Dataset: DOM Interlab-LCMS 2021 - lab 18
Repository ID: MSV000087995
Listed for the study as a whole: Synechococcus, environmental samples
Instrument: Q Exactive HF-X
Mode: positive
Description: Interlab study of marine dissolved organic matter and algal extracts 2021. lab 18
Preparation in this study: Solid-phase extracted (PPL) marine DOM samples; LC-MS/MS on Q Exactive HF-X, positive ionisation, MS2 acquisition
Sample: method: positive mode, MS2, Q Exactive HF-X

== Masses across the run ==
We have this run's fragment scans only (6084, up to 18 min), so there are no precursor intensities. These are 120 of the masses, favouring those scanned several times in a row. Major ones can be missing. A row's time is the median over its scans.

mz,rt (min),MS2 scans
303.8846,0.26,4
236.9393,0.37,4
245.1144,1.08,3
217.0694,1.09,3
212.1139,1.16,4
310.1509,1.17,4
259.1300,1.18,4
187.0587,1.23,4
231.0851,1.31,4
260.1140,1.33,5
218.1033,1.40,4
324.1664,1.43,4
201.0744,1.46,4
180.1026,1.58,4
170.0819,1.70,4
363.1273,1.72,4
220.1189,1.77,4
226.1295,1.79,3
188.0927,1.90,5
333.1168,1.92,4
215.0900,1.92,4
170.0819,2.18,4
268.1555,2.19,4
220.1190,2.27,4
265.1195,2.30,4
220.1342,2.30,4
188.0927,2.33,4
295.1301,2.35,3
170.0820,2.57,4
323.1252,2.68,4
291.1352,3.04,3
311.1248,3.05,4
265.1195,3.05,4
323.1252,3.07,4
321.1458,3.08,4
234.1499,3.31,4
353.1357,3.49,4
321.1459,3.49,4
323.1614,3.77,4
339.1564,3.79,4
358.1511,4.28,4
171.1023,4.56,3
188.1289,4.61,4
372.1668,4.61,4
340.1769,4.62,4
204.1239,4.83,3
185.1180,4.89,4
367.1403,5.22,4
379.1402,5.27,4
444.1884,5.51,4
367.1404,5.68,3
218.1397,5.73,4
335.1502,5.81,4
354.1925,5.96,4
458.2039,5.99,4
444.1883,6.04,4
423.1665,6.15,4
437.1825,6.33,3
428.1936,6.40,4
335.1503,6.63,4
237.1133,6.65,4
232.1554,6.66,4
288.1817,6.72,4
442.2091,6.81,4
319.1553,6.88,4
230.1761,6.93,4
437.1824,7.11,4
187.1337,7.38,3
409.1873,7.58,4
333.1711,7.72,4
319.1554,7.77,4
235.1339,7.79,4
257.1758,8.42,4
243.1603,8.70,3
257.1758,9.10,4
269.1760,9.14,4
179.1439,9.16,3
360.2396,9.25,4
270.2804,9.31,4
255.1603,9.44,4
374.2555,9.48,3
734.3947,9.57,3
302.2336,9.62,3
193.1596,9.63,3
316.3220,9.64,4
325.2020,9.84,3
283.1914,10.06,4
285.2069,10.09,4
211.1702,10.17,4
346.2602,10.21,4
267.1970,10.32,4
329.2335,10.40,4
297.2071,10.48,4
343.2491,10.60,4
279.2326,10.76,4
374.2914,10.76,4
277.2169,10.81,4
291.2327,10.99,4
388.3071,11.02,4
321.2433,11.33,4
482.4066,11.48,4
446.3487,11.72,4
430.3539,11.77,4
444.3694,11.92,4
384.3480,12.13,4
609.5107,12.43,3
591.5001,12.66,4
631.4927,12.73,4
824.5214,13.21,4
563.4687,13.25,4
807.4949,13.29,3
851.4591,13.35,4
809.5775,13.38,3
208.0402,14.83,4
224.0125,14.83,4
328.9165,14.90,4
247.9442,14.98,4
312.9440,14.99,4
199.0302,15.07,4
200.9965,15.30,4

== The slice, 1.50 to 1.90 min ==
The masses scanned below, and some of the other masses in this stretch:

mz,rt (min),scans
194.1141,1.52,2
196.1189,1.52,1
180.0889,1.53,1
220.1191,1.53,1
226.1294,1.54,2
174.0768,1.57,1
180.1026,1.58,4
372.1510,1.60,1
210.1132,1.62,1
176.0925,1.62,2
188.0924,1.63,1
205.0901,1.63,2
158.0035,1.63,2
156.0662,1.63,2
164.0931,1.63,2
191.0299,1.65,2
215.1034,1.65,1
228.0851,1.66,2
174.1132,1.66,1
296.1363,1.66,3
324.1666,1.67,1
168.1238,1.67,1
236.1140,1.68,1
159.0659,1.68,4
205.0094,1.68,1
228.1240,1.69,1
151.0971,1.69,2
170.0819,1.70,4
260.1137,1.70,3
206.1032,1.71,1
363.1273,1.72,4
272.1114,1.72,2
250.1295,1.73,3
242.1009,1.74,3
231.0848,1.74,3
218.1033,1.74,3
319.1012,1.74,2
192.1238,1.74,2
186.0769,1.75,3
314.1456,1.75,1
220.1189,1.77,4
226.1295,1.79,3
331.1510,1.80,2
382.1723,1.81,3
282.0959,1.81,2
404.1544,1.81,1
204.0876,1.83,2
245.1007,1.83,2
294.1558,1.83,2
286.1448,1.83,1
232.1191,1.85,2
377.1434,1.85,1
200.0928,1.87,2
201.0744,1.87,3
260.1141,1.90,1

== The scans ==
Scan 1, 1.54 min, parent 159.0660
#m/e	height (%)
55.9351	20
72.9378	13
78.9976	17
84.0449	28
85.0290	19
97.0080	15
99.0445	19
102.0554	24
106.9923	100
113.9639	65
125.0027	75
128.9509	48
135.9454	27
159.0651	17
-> Ion formula probably C7H11O4+. Another ion of the same compound would help confirm this. Some main peaks are unassigned, so the spectrum may be mixed.

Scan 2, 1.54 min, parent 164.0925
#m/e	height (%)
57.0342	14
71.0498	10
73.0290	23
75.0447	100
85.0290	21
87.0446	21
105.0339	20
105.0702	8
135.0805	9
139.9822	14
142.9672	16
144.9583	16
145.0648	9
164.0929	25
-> The ion is C6H14NO4+.
Assigned peaks: 164.0929 precursor | 87.0446 C4H7O2+ | 85.0290 C4H5O2+ | 75.0447 C3H7O2+ | 73.0290 C3H5O2+ | 71.0498 C4H7O+ | 57.0342 C3H5O+

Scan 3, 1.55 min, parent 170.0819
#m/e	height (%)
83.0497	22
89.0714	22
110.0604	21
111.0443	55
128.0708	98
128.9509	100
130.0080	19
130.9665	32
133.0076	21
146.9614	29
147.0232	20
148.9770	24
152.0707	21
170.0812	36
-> The ion is C8H12NO3+. May be an in-source fragment.

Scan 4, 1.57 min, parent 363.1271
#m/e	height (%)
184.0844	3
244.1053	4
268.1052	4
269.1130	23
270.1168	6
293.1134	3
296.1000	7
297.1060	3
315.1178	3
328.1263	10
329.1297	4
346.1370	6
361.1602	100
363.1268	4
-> The ion is C13H24NaO10+. Another ion of the same compound would help confirm this. Some main peaks are unassigned, so the spectrum may be mixed.

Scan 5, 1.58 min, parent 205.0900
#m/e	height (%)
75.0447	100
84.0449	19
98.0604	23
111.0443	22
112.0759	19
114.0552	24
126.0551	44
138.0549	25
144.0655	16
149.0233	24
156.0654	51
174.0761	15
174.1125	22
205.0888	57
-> Small ions: 75.0447 C3H7O2+. No formula scored well. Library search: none.

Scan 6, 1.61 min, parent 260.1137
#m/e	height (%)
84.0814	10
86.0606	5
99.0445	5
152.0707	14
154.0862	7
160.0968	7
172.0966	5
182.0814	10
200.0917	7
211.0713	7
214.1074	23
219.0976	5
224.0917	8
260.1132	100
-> The ion is C11H18NO6+.
Assigned peaks: 260.1132 precursor | 224.0917 C11H14NO4+ | 214.1074 C10H16NO4+ | 200.0917 C9H14NO4+ | 182.0814 C9H12NO3+ | 172.0966 C8H14NO3+ | 160.0968 C7H14NO3+ | 154.0862 C8H12NO2+ | 152.0707 C8H10NO2+ | 99.0445 C5H7O2+ | 86.0606 C4H8NO+ | 84.0814 C5H10N+

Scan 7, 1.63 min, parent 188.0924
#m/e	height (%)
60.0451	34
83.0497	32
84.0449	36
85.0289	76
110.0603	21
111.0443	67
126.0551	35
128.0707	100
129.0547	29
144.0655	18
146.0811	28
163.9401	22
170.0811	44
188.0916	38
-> The ion is C8H14NO4+. May be an in-source fragment.
Assigned peaks: 188.0916 precursor | 170.0811 C8H12NO3+ | 146.0811 C6H12NO3+ | 144.0655 C6H10NO3+ | 129.0547 C6H9O3+ | 128.0707 C6H10NO2+ | 126.0551 C6H8NO2+ | 111.0443 C6H7O2+ | 110.0603 C6H8NO+ | 85.0289 C4H5O2+ | 84.0449 C4H6NO+ | 83.0497 C5H7O+ | 60.0451 C2H6NO+

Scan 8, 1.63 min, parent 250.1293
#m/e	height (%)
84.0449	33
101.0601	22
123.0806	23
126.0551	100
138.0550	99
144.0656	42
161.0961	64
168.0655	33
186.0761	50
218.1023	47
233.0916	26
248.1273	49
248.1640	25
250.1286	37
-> Ion C10H20NO6+, likely [M+H]+ of C10H19NO6; structure open. Likely class: Organooxygen compounds.
Candidates for C10H19NO6 [M+H]+, with the chance of each: COC1OC(CO)C(O)C(OC)C1NC(C)=O (0.19) | CCC(=O)NC1C(OC)OC(CO)C(O)C1O (0.05) | COC1OC(CO)C(OC)C(O)C1NC(C)=O (0.03) | CCOC1OC(CO)C(O)C(O)C1NC(C)=O (0.03) | something else (0.70)
Assigned peaks: 250.1286 precursor | 218.1023 C9H16NO5+ | 186.0761 C8H12NO4+ | 168.0655 C8H10NO3+ | 144.0656 C6H10NO3+ | 138.0550 C7H8NO2+ | 126.0551 C6H8NO2+ | 123.0806 C8H11O+ | 101.0601 C5H9O2+ | 84.0449 C4H6NO+

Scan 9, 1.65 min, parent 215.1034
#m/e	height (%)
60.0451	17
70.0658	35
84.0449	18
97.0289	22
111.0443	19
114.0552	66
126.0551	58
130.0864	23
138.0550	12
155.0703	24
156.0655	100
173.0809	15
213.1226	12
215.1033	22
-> The ion is C9H15N2O4+.
Assigned peaks: 215.1033 precursor | 173.0809 C8H13O4+ | 156.0655 C7H10NO3+ | 155.0703 C8H11O3+ | 138.0550 C7H8NO2+ | 130.0864 C6H12NO2+ | 126.0551 C6H8NO2+ | 114.0552 C5H8NO2+ | 111.0443 C6H7O2+ | 97.0289 C5H5O2+ | 84.0449 C4H6NO+ | 70.0658 C4H8N+ | 60.0451 C2H6NO+

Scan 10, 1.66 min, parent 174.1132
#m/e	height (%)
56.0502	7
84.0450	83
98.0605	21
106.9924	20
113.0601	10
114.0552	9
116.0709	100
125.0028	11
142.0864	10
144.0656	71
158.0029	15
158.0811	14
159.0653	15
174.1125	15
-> Ion C8H16NO3+, likely [M+H]+ of C8H15NO3; structure open.
Assigned peaks: 174.1125 precursor | 158.0811 C7H12NO3+ | 144.0656 C6H10NO3+ | 142.0864 C7H12NO2+ | 116.0709 C5H10NO2+ | 114.0552 C5H8NO2+ | 113.0601 C6H9O2+ | 98.0605 C5H8NO+ | 84.0450 C4H6NO+ | 56.0502 C3H6N+

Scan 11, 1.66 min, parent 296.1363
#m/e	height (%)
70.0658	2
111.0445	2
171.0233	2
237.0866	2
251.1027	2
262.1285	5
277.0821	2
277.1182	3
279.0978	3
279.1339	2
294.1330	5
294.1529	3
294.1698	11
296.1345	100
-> Small ions: 111.0445 C6H7O2+, 70.0658 C4H8N+. No formula scored well. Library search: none.

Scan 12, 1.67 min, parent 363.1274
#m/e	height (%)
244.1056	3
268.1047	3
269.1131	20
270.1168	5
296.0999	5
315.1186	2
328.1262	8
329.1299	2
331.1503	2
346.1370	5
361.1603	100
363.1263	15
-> Ion formula probably C13H24NaO10+. Another ion of the same compound would help confirm this. Some main peaks are unassigned, so the spectrum may be mixed.

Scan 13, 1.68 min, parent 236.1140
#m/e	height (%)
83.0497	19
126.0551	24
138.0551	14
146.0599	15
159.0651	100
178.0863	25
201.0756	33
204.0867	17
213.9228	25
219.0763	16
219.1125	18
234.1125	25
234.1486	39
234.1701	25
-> Ion formula probably C9H18NO6+.
Candidates for C9H14O6 [M+NH4]+, with the chance of each: triacetin, CC(=O)OCC(COC(C)=O)OC(C)=O (0.19) | something else (0.81)
Assigned peaks: 204.0867 C8H14NO5+ | 201.0756 C9H13O5+ | 159.0651 C7H11O4+ | 146.0599 C9H8NO+ | 138.0551 C7H8NO2+ | 126.0551 C6H8NO2+ | 83.0497 C5H7O+

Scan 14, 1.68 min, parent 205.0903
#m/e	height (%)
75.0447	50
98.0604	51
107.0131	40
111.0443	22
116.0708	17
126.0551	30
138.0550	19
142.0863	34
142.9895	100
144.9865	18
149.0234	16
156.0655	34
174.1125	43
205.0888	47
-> Small ions: 75.0447 C3H7O2+. No formula scored well. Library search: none.

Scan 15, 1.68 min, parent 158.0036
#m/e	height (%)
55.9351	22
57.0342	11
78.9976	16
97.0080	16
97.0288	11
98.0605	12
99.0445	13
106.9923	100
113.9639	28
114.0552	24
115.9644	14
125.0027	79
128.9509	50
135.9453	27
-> Reads as inorganic or metal-containing ion. A better scan would help confirm this.

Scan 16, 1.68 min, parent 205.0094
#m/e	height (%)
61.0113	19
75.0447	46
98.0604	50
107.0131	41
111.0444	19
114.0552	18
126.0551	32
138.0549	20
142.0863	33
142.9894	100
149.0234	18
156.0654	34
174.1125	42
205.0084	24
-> No formula scored well. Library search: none.

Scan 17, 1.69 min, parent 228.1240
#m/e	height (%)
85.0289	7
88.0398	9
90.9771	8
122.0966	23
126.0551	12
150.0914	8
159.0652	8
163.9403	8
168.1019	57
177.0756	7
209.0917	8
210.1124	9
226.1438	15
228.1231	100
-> Ion C11H18NO4+, likely [M+H]+ of C11H17NO4; structure open. Likely class: Carboxylic acids and derivatives.
Assigned peaks: 228.1231 precursor | 210.1124 C11H16NO3+ | 168.1019 C9H14NO2+ | 159.0652 C7H11O4+ | 150.0914 C9H12NO+ | 126.0551 C6H8NO2+ | 122.0966 C8H12N+ | 88.0398 C3H6NO2+ | 85.0289 C4H5O2+

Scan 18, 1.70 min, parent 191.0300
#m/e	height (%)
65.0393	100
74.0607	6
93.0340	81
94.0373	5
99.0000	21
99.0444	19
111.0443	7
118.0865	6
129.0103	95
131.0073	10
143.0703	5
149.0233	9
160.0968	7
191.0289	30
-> Small ions: 99.0444 C5H7O2+, 93.0340 C6H5O+, 65.0393 C5H5+. Ranked ion formulas (unconfirmed): C7H12O2PS+ 0.27. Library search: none.

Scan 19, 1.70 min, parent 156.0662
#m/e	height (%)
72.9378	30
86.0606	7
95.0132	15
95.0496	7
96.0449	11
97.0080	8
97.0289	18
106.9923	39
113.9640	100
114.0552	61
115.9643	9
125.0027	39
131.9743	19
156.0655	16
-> The ion is C7H10NO3+. May be an in-source fragment. Some main peaks are unassigned, so the spectrum may be mixed.

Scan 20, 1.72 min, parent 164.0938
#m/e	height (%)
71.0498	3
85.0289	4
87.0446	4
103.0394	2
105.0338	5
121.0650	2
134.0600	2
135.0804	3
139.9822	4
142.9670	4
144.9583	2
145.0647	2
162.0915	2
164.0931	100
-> Small ions: 103.0394 C4H7O3+, 87.0446 C4H7O2+, 71.0498 C4H7O+. No formula scored well. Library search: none.

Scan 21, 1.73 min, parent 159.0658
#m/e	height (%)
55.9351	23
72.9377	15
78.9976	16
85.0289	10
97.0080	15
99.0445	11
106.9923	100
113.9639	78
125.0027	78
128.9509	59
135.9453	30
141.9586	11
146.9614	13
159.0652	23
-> Ion formula probably C7H11O4+. Another ion of the same compound would help confirm this. Some main peaks are unassigned, so the spectrum may be mixed.

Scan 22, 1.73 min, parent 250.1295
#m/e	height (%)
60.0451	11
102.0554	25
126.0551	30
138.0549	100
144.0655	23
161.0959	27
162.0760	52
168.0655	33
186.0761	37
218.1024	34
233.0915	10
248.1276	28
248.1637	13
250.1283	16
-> Ion C10H20NO6+, likely [M+H]+ of C10H19NO6; structure open. Likely class: Organooxygen compounds.
Assigned peaks: 250.1283 precursor | 218.1024 C9H16NO5+ | 186.0761 C8H12NO4+ | 168.0655 C8H10NO3+ | 162.0760 C6H12NO4+ | 144.0655 C6H10NO3+ | 138.0549 C7H8NO2+ | 126.0551 C6H8NO2+ | 102.0554 C4H8NO2+ | 60.0451 C2H6NO+

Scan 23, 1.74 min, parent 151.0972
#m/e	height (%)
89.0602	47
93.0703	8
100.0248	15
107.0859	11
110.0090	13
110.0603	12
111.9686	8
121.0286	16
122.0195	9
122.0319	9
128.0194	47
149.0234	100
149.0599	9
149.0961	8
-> Ion C6H15O4+, likely [M+H]+ of C6H14O4; structure open.

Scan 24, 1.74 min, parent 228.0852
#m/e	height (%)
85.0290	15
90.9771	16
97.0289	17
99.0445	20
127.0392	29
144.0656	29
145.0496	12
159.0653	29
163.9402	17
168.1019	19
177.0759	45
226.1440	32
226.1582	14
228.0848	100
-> Ion C8H15NNaO5+, likely [M+Na]+ of C8H15NO5; structure open. Another ion of the same compound would help confirm this.
Assigned peaks: 228.0848 precursor | 177.0759 C7H13O5+ | 159.0653 C7H11O4+ | 145.0496 C6H9O4+ | 144.0656 C6H10NO3+ | 127.0392 C6H7O3+ | 99.0445 C5H7O2+ | 97.0289 C5H5O2+ | 85.0290 C4H5O2+

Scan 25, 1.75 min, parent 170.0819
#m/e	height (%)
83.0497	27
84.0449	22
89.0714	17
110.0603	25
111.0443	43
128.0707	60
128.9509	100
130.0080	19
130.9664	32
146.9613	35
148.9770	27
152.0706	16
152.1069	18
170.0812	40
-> The ion is C8H12NO3+. May be an in-source fragment.

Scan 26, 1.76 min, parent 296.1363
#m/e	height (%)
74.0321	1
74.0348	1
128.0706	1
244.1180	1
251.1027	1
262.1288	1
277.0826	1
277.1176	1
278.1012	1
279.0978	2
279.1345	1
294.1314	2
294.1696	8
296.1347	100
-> Ion formula probably C11H22NO8+. Another ion of the same compound would help confirm this.

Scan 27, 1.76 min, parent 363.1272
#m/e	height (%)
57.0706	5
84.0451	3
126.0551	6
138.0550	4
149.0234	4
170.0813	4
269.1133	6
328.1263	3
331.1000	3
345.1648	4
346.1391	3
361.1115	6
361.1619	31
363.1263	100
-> Mass differences fit CH4O to 331.1000. Small ions: 84.0451 C4H6NO+, 57.0706 C4H9+. No formula scored well. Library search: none.

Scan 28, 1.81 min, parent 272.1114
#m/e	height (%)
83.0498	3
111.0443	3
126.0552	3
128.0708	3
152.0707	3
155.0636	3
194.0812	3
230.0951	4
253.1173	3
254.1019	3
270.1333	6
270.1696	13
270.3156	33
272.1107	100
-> Comes out with scan 8, and the two masses fit one molecule, C10H19NO6, as [M+H]+ there and [M+Na]+ here. Without that clue: Small ions: 83.0498 C5H7O+. No formula scored well. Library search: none.

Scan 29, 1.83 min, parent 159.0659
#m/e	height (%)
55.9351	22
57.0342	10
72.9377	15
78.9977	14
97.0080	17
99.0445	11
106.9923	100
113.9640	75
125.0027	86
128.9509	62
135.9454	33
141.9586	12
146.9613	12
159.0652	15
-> Ion formula probably C7H11O4+. Another ion of the same compound would help confirm this. Some main peaks are unassigned, so the spectrum may be mixed.

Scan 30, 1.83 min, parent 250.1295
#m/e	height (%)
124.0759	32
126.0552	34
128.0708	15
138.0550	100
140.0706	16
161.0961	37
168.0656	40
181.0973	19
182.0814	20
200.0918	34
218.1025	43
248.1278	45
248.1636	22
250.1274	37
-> Ion C10H20NO6+, likely [M+H]+ of C10H19NO6; structure open. Likely class: Organooxygen compounds.
Assigned peaks: 250.1274 precursor | 218.1025 C9H16NO5+ | 200.0918 C9H14NO4+ | 182.0814 C9H12NO3+ | 168.0656 C8H10NO3+ | 140.0706 C7H10NO2+ | 138.0550 C7H8NO2+ | 128.0708 C6H10NO2+ | 126.0552 C6H8NO2+ | 124.0759 C7H10NO+

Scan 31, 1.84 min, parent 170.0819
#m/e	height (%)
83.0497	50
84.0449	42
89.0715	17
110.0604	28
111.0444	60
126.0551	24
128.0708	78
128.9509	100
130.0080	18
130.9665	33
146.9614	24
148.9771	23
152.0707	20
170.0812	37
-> The ion is C8H12NO3+.
Assigned peaks: 170.0812 precursor | 152.0707 C8H10NO2+ | 128.0708 C6H10NO2+ | 126.0551 C6H8NO2+ | 111.0444 C6H7O2+ | 110.0604 C6H8NO+ | 84.0449 C4H6NO+ | 83.0497 C5H7O+

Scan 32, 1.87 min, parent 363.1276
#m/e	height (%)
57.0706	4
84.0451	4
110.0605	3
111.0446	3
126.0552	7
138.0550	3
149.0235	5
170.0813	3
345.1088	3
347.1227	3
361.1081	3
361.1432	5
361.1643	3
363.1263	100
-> Small ions: 111.0446 C6H7O2+, 110.0605 C6H8NO+, 84.0451 C4H6NO+, 57.0706 C4H9+. No formula scored well. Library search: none.

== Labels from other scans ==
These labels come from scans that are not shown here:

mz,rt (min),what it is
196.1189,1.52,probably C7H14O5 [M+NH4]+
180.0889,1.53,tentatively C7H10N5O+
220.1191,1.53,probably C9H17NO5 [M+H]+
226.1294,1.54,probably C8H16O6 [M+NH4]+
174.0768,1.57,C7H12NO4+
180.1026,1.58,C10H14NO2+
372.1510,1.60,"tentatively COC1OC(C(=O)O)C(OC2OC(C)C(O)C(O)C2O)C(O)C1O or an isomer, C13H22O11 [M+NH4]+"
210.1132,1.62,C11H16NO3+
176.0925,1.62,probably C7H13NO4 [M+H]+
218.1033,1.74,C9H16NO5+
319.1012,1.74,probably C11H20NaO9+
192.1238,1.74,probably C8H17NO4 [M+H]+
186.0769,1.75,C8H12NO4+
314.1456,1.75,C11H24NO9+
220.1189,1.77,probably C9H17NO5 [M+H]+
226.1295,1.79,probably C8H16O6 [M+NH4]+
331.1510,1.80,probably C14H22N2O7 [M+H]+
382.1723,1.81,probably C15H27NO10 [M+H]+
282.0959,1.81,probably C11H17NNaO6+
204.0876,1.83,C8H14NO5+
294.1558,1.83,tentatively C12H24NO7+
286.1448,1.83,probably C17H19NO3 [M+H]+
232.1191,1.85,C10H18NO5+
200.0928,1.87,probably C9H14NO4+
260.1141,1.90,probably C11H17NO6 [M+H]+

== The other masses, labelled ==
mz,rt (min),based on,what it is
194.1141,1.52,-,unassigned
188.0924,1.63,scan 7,C8H14NO4+
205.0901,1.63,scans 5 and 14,unassigned
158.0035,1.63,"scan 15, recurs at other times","probably an inorganic or metal-containing ion (perhaps background, or a peak's tail)"
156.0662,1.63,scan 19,probably C7H10NO3+ (the spectrum may be mixed)
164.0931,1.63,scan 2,C6H14NO4+
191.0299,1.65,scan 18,unassigned
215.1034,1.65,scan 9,C9H15N2O4+
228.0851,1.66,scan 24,probably C8H15NO5 [M+Na]+
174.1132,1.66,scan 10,probably C8H15NO3 [M+H]+
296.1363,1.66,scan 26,tentatively C11H22NO8+
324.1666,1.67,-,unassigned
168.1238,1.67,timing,probably [M+NH4]+ of the molecule that gives 151.0971 (C6H14O4)
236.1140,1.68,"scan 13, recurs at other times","tentatively C9H18NO6+ (perhaps background, or a peak's tail)"
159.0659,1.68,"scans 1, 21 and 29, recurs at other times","tentatively C7H11O4+ (the spectrum may be mixed) (perhaps background, or a peak's tail)"
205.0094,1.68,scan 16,unassigned
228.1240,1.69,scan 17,probably C11H17NO4 [M+H]+
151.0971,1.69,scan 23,probably C6H14O4 [M+H]+
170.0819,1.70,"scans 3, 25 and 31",probably C8H12NO3+
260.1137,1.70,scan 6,C11H18NO6+
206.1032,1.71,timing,probably [M+H]+ of the molecule that gives 228.0851 (C8H15NO5)
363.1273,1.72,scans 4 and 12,probably C13H24NaO10+ (the spectrum may be mixed)
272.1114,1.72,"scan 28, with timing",probably [M+Na]+ of the molecule that gives 250.1295 (C10H19NO6)
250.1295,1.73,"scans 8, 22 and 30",probably C10H19NO6 [M+H]+
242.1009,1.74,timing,probably [M+Na]+ of the molecule that gives 220.1189 (C9H17NO5)
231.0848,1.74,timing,probably [M+Na]+ of the molecule that gives 226.1295 (C8H16O6)
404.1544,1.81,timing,probably [M+Na]+ of the molecule that gives 382.1723 (C15H27NO10)
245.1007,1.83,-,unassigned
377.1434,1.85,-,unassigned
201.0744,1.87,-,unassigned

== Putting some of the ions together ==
- At 1.66 min, 2 masses probably come from one molecule, C8H15NO5: 228.0851 [M+Na]+ and 206.1032 [M+H]+.
- At 1.69 min, 2 masses probably come from one molecule, C6H14O4: 151.0971 [M+H]+ and 168.1238 [M+NH4]+.
- At 1.73 min, 2 masses probably come from one molecule, C10H19NO6: 250.1295 [M+H]+ and 272.1114 [M+Na]+.
- At 1.77 min, 2 masses probably come from one molecule, C9H17NO5: 220.1189 [M+H]+ and 242.1009 [M+Na]+.
- At 1.79 min, 2 masses probably come from one molecule, C8H16O6: 226.1295 [M+NH4]+ and 231.0848 [M+Na]+.
- At 1.81 min, 2 masses probably come from one molecule, C15H27NO10: 382.1723 [M+H]+ and 404.1544 [M+Na]+.